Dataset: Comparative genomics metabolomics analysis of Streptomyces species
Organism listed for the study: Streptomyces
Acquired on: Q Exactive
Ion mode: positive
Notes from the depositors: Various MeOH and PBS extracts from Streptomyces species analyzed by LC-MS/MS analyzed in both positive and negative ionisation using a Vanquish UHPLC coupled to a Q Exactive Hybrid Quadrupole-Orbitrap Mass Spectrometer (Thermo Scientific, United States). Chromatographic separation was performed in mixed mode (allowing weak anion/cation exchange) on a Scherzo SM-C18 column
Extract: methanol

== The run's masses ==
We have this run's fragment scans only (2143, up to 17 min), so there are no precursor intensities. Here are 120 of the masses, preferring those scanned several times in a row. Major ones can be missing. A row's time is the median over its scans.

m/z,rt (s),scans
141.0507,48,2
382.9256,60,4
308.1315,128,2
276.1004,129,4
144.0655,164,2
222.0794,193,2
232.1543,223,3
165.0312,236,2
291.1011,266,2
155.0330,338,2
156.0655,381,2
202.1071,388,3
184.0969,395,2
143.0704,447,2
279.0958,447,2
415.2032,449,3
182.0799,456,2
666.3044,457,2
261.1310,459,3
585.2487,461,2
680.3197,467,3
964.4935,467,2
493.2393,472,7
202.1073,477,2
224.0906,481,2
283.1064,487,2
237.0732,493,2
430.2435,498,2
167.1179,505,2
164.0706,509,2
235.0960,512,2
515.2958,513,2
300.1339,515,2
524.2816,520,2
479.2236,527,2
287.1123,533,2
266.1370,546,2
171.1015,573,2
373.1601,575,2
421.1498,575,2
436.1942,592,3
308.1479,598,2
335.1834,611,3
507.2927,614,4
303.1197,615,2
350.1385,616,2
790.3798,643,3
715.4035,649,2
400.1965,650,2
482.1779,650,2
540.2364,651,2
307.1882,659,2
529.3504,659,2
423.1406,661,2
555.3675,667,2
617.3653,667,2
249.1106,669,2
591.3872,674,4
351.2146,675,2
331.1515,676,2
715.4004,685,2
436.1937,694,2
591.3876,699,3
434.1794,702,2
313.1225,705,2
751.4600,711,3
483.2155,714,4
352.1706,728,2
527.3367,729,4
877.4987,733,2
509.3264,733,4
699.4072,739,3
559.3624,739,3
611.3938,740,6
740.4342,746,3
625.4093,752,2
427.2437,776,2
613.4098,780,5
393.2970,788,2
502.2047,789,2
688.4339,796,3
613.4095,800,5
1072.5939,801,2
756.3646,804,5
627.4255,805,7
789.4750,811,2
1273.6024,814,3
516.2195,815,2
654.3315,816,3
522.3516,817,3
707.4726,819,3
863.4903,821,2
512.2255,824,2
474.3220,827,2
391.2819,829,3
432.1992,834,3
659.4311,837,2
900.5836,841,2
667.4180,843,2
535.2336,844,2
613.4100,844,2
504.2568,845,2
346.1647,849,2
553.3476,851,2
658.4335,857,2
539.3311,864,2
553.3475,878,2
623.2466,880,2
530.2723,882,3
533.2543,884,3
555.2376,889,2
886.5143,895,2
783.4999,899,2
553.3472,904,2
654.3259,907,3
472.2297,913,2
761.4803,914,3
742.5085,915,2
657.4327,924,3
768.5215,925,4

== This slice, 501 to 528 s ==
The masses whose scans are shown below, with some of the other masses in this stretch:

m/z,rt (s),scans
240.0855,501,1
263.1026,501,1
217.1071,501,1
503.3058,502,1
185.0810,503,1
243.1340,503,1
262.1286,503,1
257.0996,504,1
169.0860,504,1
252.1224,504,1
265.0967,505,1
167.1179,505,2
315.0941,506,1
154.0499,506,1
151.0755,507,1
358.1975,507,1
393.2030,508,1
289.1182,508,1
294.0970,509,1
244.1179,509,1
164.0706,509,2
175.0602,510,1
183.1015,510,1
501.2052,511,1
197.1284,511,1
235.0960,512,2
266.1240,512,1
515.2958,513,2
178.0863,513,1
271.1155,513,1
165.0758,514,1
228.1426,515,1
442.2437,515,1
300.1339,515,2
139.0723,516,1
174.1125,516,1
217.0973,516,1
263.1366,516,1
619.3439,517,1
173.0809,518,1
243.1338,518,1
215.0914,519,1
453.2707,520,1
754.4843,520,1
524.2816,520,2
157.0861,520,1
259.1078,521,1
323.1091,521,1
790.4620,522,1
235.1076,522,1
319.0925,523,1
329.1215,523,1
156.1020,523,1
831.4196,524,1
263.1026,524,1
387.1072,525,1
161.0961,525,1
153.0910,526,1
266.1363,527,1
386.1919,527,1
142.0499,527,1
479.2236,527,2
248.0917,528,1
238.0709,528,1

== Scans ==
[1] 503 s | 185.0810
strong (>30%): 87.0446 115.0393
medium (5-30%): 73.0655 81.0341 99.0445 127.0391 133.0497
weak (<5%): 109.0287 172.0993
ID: The ion is C9H13O4+.
Ranked candidates for C9H12O4 [M+H]+: 45% 5-but-3-yn-2-yloxy-5-oxopentanoic acid, C#CC(C)OC(=O)CCCC(=O)O; 5% 5-but-2-ynoxy-5-oxopentanoic acid, CC#CCOC(=O)CCCC(=O)O; 3% O=C1CCCC(=O)OCC=CCO1 (in silico); 47% not listed
Peak formulas, by exact mass: m/z 133.0497 C5H9O4+ (loss of C4H4); m/z 127.0391 C6H7O3+ (loss of C3H6O); m/z 115.0393 C5H7O3+ (loss of C4H6O); m/z 109.0287 C6H5O2+ (loss of C3H8O2); m/z 99.0445 C5H7O2+ (loss of C4H6O2); m/z 87.0446 C4H7O2+ (loss of C5H6O2); m/z 81.0341 C5H5O+; m/z 73.0655 C4H9O+

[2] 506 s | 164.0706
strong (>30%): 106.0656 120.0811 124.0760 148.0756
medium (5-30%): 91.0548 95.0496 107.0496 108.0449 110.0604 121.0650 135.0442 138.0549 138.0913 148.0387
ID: Ion formula probably C9H10NO2+.
Peak formulas, by exact mass: m/z 148.0387 C8H6NO2+ (loss of CH4); m/z 138.0549 C7H8NO2+ (loss of C2H2); m/z 135.0442 C8H7O2+ (loss of CH3N); m/z 121.0650 C8H9O+ (loss of HNCO); m/z 120.0811 C8H10N+ (loss of CO2); m/z 110.0604 C6H8NO+ (loss of C3H2O); m/z 108.0449 C6H6NO+ (loss of C3H4O); m/z 107.0496 C7H7O+ (loss of C2H3NO); m/z 106.0656 C7H8N+ (loss of C2H2O2); m/z 95.0496 C6H7O+ (loss of C3H3NO); m/z 91.0548 C7H7+ (loss of C2H3NO2)

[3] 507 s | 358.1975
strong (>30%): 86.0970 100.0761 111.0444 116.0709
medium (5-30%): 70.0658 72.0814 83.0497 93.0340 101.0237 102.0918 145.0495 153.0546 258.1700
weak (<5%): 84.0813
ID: C16H28N3O6+; most likely C16H27N3O6 as [M+H]+. No structure assigned. A better scan would help confirm this.
Peak formulas, by exact mass: m/z 258.1700 C13H24NO4+; m/z 153.0546 C8H9O3+; m/z 145.0495 C6H9O4+; m/z 116.0709 C5H10NO2+; m/z 111.0444 C6H7O2+; m/z 102.0918 C5H12NO+; m/z 101.0237 C4H5O3+; m/z 100.0761 C5H10NO+; m/z 93.0340 C6H5O+; m/z 86.0970 C5H12N+; m/z 84.0813 C5H10N+; m/z 83.0497 C5H7O+; m/z 72.0814 C4H10N+; m/z 70.0658 C4H8N+

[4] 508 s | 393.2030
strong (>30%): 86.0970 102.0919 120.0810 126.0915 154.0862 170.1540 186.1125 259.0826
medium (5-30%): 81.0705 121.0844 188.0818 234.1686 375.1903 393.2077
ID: C20H29N2O6+; most likely C20H28N2O6 as [M+H]+. No structure assigned.
Peak formulas, by exact mass: m/z 393.2077 precursor; m/z 186.1125 C9H16NO3+; m/z 170.1540 C10H20NO+; m/z 154.0862 C8H12NO2+; m/z 126.0915 C7H12NO+; m/z 120.0810 C8H10N+; m/z 102.0919 C5H12NO+; m/z 86.0970 C5H12N+; m/z 81.0705 C6H9+

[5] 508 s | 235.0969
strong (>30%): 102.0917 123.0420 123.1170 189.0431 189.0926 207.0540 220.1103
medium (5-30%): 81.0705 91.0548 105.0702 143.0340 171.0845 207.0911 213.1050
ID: Losses from the precursor: CH2O2 to 189.0926. By mass alone: 105.0702 C8H9+, 102.0917 C5H12NO+, 91.0548 C7H7+, 81.0705 C6H9+. Commonly read as 91.0548 (benzyl or tropylium), though other structures fit.

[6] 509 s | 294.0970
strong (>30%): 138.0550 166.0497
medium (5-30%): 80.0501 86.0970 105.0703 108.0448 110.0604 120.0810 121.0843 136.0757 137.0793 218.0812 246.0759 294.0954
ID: Ion formula probably C14H16NO6+.
Peak formulas, by exact mass: m/z 294.0954 precursor; m/z 246.0759 C13H12NO4+ (loss of CH4O2); m/z 218.0812 C12H12NO3+ (loss of C2H4O3); m/z 166.0497 C8H8NO3+; m/z 138.0550 C7H8NO2+; m/z 136.0757 C8H10NO+; m/z 120.0810 C8H10N+; m/z 110.0604 C6H8NO+; m/z 108.0448 C6H6NO+; m/z 105.0703 C8H9+; m/z 80.0501 C5H6N+

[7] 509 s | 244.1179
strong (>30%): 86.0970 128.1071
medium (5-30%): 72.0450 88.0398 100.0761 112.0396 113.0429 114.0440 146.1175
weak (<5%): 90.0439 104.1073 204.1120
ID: The ion is C11H18NO5+.
Peak formulas, by exact mass: m/z 146.1175 C7H16NO2+ (loss of C4H2O3); m/z 128.1071 C7H14NO+; m/z 112.0396 C5H6NO2+; m/z 104.1073 C5H14NO+; m/z 100.0761 C5H10NO+; m/z 88.0398 C3H6NO2+; m/z 86.0970 C5H12N+; m/z 72.0450 C3H6NO+

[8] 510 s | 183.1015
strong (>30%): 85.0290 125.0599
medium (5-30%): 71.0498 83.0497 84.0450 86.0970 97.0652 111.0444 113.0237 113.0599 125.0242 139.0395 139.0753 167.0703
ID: By mass alone: 139.0395 C7H7O3+, 125.0599 C7H9O2+, 125.0242 C6H5O3+, 113.0599 C6H9O2+, 113.0237 C5H5O3+, 111.0444 C6H7O2+, 97.0652 C6H9O+, 85.0290 C4H5O2+, 83.0497 C5H7O+, 71.0498 C4H7O+.

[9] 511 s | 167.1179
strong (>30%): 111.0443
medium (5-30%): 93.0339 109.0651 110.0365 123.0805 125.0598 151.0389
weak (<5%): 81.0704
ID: Ion formula probably C9H15N2O+. A better scan would help confirm this. Much of the strong signal is not assigned to this ion.

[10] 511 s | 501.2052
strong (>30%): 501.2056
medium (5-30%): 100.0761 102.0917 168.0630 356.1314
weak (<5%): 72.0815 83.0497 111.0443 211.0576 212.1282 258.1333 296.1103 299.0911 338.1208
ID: C20H34N2NaO11+; most likely C20H34N2O11 as [M+Na]+. No structure assigned.
Peak formulas, by exact mass: m/z 501.2056 precursor; m/z 356.1314 C14H23NNaO8+; m/z 338.1208 C14H21NNaO7+; m/z 299.0911 C17H15O5+; m/z 296.1103 C12H19NNaO6+; m/z 258.1333 C12H20NO5+; m/z 212.1282 C11H18NO3+; m/z 168.0630 C6H11NNaO3+; m/z 111.0443 C6H7O2+; m/z 102.0917 C5H12NO+; m/z 100.0761 C5H10NO+; m/z 83.0497 C5H7O+; m/z 72.0815 C4H10N+

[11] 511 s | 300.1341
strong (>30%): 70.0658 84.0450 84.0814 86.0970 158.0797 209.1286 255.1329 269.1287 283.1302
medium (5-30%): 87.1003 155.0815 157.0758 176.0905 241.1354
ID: Ion formula probably C16H18N3O3+. This spectrum alone may not be enough to confirm it.

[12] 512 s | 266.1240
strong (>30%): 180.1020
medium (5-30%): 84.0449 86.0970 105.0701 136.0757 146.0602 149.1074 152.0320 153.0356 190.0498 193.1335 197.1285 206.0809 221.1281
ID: By mass alone: 86.0970 C5H12N+, 84.0449 C4H6NO+. Commonly read as 86.0970 (leucine or isoleucine immonium), though other structures fit. Formula candidates: C10H20NO7+, score 0.13.

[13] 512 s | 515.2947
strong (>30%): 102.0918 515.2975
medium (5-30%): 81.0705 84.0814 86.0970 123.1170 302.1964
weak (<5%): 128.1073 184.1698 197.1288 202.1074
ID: By mass alone: 123.1170 C9H15+, 102.0918 C5H12NO+, 86.0970 C5H12N+, 84.0814 C5H10N+, 81.0705 C6H9+.

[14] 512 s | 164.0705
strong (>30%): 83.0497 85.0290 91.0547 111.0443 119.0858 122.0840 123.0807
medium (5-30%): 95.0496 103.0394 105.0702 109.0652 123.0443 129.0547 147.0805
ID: Ion formula probably C9H10NO2+. A better scan would help confirm this.
Peak formulas, by exact mass: m/z 123.0443 C7H7O2+ (loss of C2H3N); m/z 111.0443 C6H7O2+ (loss of C3H3N); m/z 109.0652 C7H9O+ (loss of C2HNO); m/z 105.0702 C8H9+ (loss of CHNO2); m/z 95.0496 C6H7O+ (loss of C3H3NO); m/z 91.0547 C7H7+ (loss of C2H3NO2); m/z 85.0290 C4H5O2+ (loss of C5H5N); m/z 83.0497 C5H7O+ (loss of C4H3NO)

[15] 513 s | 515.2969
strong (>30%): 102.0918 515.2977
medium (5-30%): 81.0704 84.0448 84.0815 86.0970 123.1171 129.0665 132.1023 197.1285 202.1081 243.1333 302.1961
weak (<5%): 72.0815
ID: By mass alone: 132.1023 C6H14NO2+, 129.0665 C5H9N2O2+, 123.1171 C9H15+, 102.0918 C5H12NO+, 86.0970 C5H12N+, 84.0815 C5H10N+, 84.0448 C4H6NO+, 81.0704 C6H9+. Commonly read as 86.0970 (leucine or isoleucine immonium), though other structures fit.

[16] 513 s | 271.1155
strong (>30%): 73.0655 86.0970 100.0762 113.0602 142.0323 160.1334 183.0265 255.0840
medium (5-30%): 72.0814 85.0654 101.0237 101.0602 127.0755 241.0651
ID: By mass alone: 127.0755 C7H11O2+, 113.0602 C6H9O2+, 101.0602 C5H9O2+, 101.0237 C4H5O3+, 100.0762 C5H10NO+, 86.0970 C5H12N+, 85.0654 C5H9O+, 73.0655 C4H9O+, 72.0814 C4H10N+. Commonly read as 86.0970 (leucine or isoleucine immonium), though other structures fit.

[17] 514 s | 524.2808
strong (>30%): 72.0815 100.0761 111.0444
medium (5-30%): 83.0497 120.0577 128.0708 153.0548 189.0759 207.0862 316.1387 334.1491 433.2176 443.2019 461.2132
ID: By mass alone: 153.0548 C8H9O3+, 128.0708 C6H10NO2+, 111.0444 C6H7O2+, 100.0761 C5H10NO+, 83.0497 C5H7O+, 72.0815 C4H10N+.

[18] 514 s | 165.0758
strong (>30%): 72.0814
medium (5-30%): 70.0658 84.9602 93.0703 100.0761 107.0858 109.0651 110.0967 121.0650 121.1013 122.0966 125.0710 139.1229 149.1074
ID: By mass alone: 110.0967 C7H12N+, 100.0761 C5H10NO+, 72.0814 C4H10N+, 70.0658 C4H8N+. Commonly read as 70.0658 (proline immonium), though other structures fit.

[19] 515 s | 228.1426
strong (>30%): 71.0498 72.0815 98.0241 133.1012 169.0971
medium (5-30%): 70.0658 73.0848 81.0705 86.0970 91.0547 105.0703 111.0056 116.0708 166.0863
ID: By mass alone: 86.0970 C5H12N+, 81.0705 C6H9+, 72.0815 C4H10N+, 71.0498 C4H7O+, 70.0658 C4H8N+. Commonly read as 86.0970 (leucine or isoleucine immonium), 70.0658 (proline immonium), though other structures fit.

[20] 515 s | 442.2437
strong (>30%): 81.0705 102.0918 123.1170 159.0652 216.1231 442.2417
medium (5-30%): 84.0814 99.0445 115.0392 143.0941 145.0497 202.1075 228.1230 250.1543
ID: Formula candidates: C22H36NO8+, score 0.84. Assuming C22H36NO8+: assigned ions: 228.1230 C11H18NO4+, 216.1231 C10H18NO4+, 202.1075 C9H16NO4+, 159.0652 C7H11O4+, 145.0497 C6H9O4+, 123.1170 C9H15+, 115.0392 C5H7O3+, 99.0445 C5H7O2+, 81.0705 C6H9+.

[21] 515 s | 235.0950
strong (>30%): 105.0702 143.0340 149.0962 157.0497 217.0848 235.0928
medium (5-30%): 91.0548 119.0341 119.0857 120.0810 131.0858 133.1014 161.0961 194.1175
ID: Losses from the precursor: H2O to 217.0848, C2H2O3 to 161.0961. By mass alone: 149.0962 C10H13O+, 133.1014 C10H13+, 131.0858 C10H11+, 119.0857 C9H11+, 105.0702 C8H9+, 91.0548 C7H7+. Commonly read as 91.0548 (benzyl or tropylium), though other structures fit. Formula candidates: C11H16NaO4+, score 0.08.

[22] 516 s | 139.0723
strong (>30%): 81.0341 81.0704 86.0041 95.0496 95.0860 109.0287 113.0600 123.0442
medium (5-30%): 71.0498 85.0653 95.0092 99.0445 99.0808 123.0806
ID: By mass alone: 99.0808 C6H11O+, 85.0653 C5H9O+, 71.0498 C4H7O+.

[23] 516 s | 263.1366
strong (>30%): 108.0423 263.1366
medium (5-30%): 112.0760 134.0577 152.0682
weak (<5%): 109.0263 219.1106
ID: Ion formula probably C12H20N2NaO3+.
Ranked candidates for C12H20N2O3 [M+Na]+: 28% 1-[1-[1-(2-oxopyrrolidin-1-yl)ethoxy]ethyl]pyrrolidin-2-one, CC(OC(C)N1CCCC1=O)N1CCCC1=O; 7% C=C(C)C(=O)NC(C)OC(C)NC(=O)C(=C)C; 65% not listed
Peak formulas, by exact mass: m/z 263.1366 precursor; m/z 219.1106 C10H16N2NaO2+ (loss of C2H4O); m/z 152.0682 C6H11NNaO2+; m/z 134.0577 C6H9NNaO+; m/z 112.0760 C6H10NO+; m/z 109.0263 C4H6NaO2+; m/z 108.0423 C4H7NNaO+

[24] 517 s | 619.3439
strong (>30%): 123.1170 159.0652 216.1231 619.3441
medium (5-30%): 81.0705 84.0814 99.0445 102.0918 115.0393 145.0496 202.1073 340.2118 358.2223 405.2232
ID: By mass alone: 123.1170 C9H15+, 115.0393 C5H7O3+, 102.0918 C5H12NO+, 99.0445 C5H7O2+, 84.0814 C5H10N+, 81.0705 C6H9+. Commonly read as 84.0814 (lysine or pipecolate immonium), though other structures fit. Formula candidates: C29H51N2O12+, score 0.29.

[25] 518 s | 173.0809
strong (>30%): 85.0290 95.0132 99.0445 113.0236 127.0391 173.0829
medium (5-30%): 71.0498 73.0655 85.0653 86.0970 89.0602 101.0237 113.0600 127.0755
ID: Losses from the precursor: C2H6O to 127.0391, C2H4O2 to 113.0600. By mass alone: 127.0755 C7H11O2+, 127.0391 C6H7O3+, 113.0600 C6H9O2+, 113.0236 C5H5O3+, 101.0237 C4H5O3+, 99.0445 C5H7O2+, 89.0602 C4H9O2+, 85.0653 C5H9O+, 85.0290 C4H5O2+, 73.0655 C4H9O+, 71.0498 C4H7O+.

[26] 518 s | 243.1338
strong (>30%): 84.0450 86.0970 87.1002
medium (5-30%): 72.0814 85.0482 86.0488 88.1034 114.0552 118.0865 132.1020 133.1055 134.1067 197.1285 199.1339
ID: C11H19N2O4+; most likely C11H18N2O4 as [M+H]+. No structure assigned.
Ranked candidates for C11H18N2O4 [M+H]+: 9% Pyroglutamylleucine, CC(C)CC(NC(=O)C1CCC(=O)N1)C(=O)O; 3% PyroglutamylIsoleucine, CCC(C)C(NC(=O)C1CCC(=O)N1)C(=O)O; 88% not listed
Peak formulas, by exact mass: m/z 197.1285 C10H17N2O2+ (loss of CH2O2); m/z 132.1020 C6H14NO2+; m/z 118.0865 C5H12NO2+; m/z 114.0552 C5H8NO2+; m/z 86.0970 C5H12N+; m/z 84.0450 C4H6NO+; m/z 72.0814 C4H10N+

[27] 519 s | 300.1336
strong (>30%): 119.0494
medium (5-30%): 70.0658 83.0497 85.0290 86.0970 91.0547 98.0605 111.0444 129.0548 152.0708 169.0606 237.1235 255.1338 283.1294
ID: Ion formula probably C16H18N3O3+. Another ion of the same compound would help confirm this.
Peak formulas, by exact mass: m/z 169.0606 C7H9N2O3+; m/z 152.0708 C8H10NO2+; m/z 129.0548 C6H9O3+; m/z 119.0494 C8H7O+; m/z 111.0444 C6H7O2+; m/z 98.0605 C5H8NO+; m/z 91.0547 C7H7+; m/z 86.0970 C5H12N+; m/z 85.0290 C4H5O2+; m/z 83.0497 C5H7O+; m/z 70.0658 C4H8N+

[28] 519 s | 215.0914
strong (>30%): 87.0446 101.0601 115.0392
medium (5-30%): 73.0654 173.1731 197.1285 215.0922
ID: The ion is C10H15O5+.
Peak formulas, by exact mass: m/z 215.0922 precursor; m/z 115.0392 C5H7O3+; m/z 101.0601 C5H9O2+; m/z 87.0446 C4H7O2+; m/z 73.0654 C4H9O+

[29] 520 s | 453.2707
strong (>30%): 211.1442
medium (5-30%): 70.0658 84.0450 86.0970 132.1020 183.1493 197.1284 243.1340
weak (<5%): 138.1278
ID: Ion formula probably C22H37N4O6+.
Peak formulas, by exact mass: m/z 243.1340 C11H19N2O4+; m/z 211.1442 C11H19N2O2+; m/z 197.1284 C10H17N2O2+; m/z 183.1493 C10H19N2O+; m/z 138.1278 C9H16N+; m/z 132.1020 C6H14NO2+; m/z 86.0970 C5H12N+; m/z 84.0450 C4H6NO+; m/z 70.0658 C4H8N+

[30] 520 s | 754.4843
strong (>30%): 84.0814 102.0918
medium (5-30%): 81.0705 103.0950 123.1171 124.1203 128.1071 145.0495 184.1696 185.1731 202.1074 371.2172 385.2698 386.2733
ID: By mass alone: 128.1071 C7H14NO+, 123.1171 C9H15+, 102.0918 C5H12NO+, 84.0814 C5H10N+, 81.0705 C6H9+. Commonly read as 84.0814 (lysine or pipecolate immonium), though other structures fit.

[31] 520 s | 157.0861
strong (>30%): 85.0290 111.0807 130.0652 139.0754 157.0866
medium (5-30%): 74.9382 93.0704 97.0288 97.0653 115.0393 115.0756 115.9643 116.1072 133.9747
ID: Losses from the precursor: H2O to 139.0754, C3H6 to 115.0393, CH2O2 to 111.0807, C2H4O2 to 97.0653. By mass alone: 115.0756 C6H11O2+, 115.0393 C5H7O3+, 111.0807 C7H11O+, 97.0653 C6H9O+, 97.0288 C5H5O2+, 93.0704 C7H9+, 85.0290 C4H5O2+.

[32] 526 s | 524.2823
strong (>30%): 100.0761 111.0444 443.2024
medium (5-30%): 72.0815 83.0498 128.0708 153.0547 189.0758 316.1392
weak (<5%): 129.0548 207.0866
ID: By mass alone: 153.0547 C8H9O3+, 128.0708 C6H10NO2+, 111.0444 C6H7O2+, 100.0761 C5H10NO+, 83.0498 C5H7O+, 72.0815 C4H10N+.

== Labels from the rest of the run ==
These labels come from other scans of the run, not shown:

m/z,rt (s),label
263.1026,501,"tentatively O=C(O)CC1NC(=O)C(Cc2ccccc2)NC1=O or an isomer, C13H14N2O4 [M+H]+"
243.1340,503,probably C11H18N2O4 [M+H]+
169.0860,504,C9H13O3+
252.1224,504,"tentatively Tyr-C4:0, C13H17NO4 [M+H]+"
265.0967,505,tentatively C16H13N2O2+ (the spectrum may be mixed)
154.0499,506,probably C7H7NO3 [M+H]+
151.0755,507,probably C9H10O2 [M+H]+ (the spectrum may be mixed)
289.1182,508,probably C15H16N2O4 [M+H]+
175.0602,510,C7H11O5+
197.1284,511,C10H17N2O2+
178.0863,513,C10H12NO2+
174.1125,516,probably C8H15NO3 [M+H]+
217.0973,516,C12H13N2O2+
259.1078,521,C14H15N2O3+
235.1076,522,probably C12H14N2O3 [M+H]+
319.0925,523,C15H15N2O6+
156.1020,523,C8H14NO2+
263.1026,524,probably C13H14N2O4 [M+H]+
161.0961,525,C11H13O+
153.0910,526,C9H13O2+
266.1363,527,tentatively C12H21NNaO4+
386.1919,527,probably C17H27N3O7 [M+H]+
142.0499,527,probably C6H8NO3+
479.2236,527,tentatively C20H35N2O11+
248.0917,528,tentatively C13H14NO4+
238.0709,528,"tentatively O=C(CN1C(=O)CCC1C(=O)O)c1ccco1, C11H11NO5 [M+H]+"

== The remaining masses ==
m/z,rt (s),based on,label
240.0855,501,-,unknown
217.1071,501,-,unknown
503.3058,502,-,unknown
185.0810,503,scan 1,C9H13O4+
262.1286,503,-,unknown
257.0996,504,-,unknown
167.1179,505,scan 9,tentatively C9H15N2O+ (the spectrum may be mixed)
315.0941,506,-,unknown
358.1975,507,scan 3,probably C16H27N3O6 [M+H]+
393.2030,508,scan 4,probably C20H28N2O6 [M+H]+
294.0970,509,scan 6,tentatively C14H16NO6+
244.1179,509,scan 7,C11H18NO5+
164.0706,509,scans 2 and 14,tentatively C9H10NO2+
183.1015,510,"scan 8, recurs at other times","unknown (perhaps background, or a peak's tail)"
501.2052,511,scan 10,probably C20H34N2O11 [M+Na]+
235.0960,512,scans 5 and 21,unknown
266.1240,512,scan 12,unknown
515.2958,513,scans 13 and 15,unknown
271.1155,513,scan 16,unknown
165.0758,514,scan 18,unknown
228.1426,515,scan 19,unknown
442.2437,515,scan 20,unknown
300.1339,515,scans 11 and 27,tentatively C16H18N3O3+
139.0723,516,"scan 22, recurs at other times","unknown (perhaps background, or a peak's tail)"
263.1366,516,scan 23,tentatively C12H20N2NaO3+
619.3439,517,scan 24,unknown
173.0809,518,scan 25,unknown
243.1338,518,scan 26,probably C11H18N2O4 [M+H]+
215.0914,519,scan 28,C10H15O5+
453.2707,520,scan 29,tentatively C22H37N4O6+
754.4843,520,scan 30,unknown
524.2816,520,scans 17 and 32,unknown
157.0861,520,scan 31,unknown
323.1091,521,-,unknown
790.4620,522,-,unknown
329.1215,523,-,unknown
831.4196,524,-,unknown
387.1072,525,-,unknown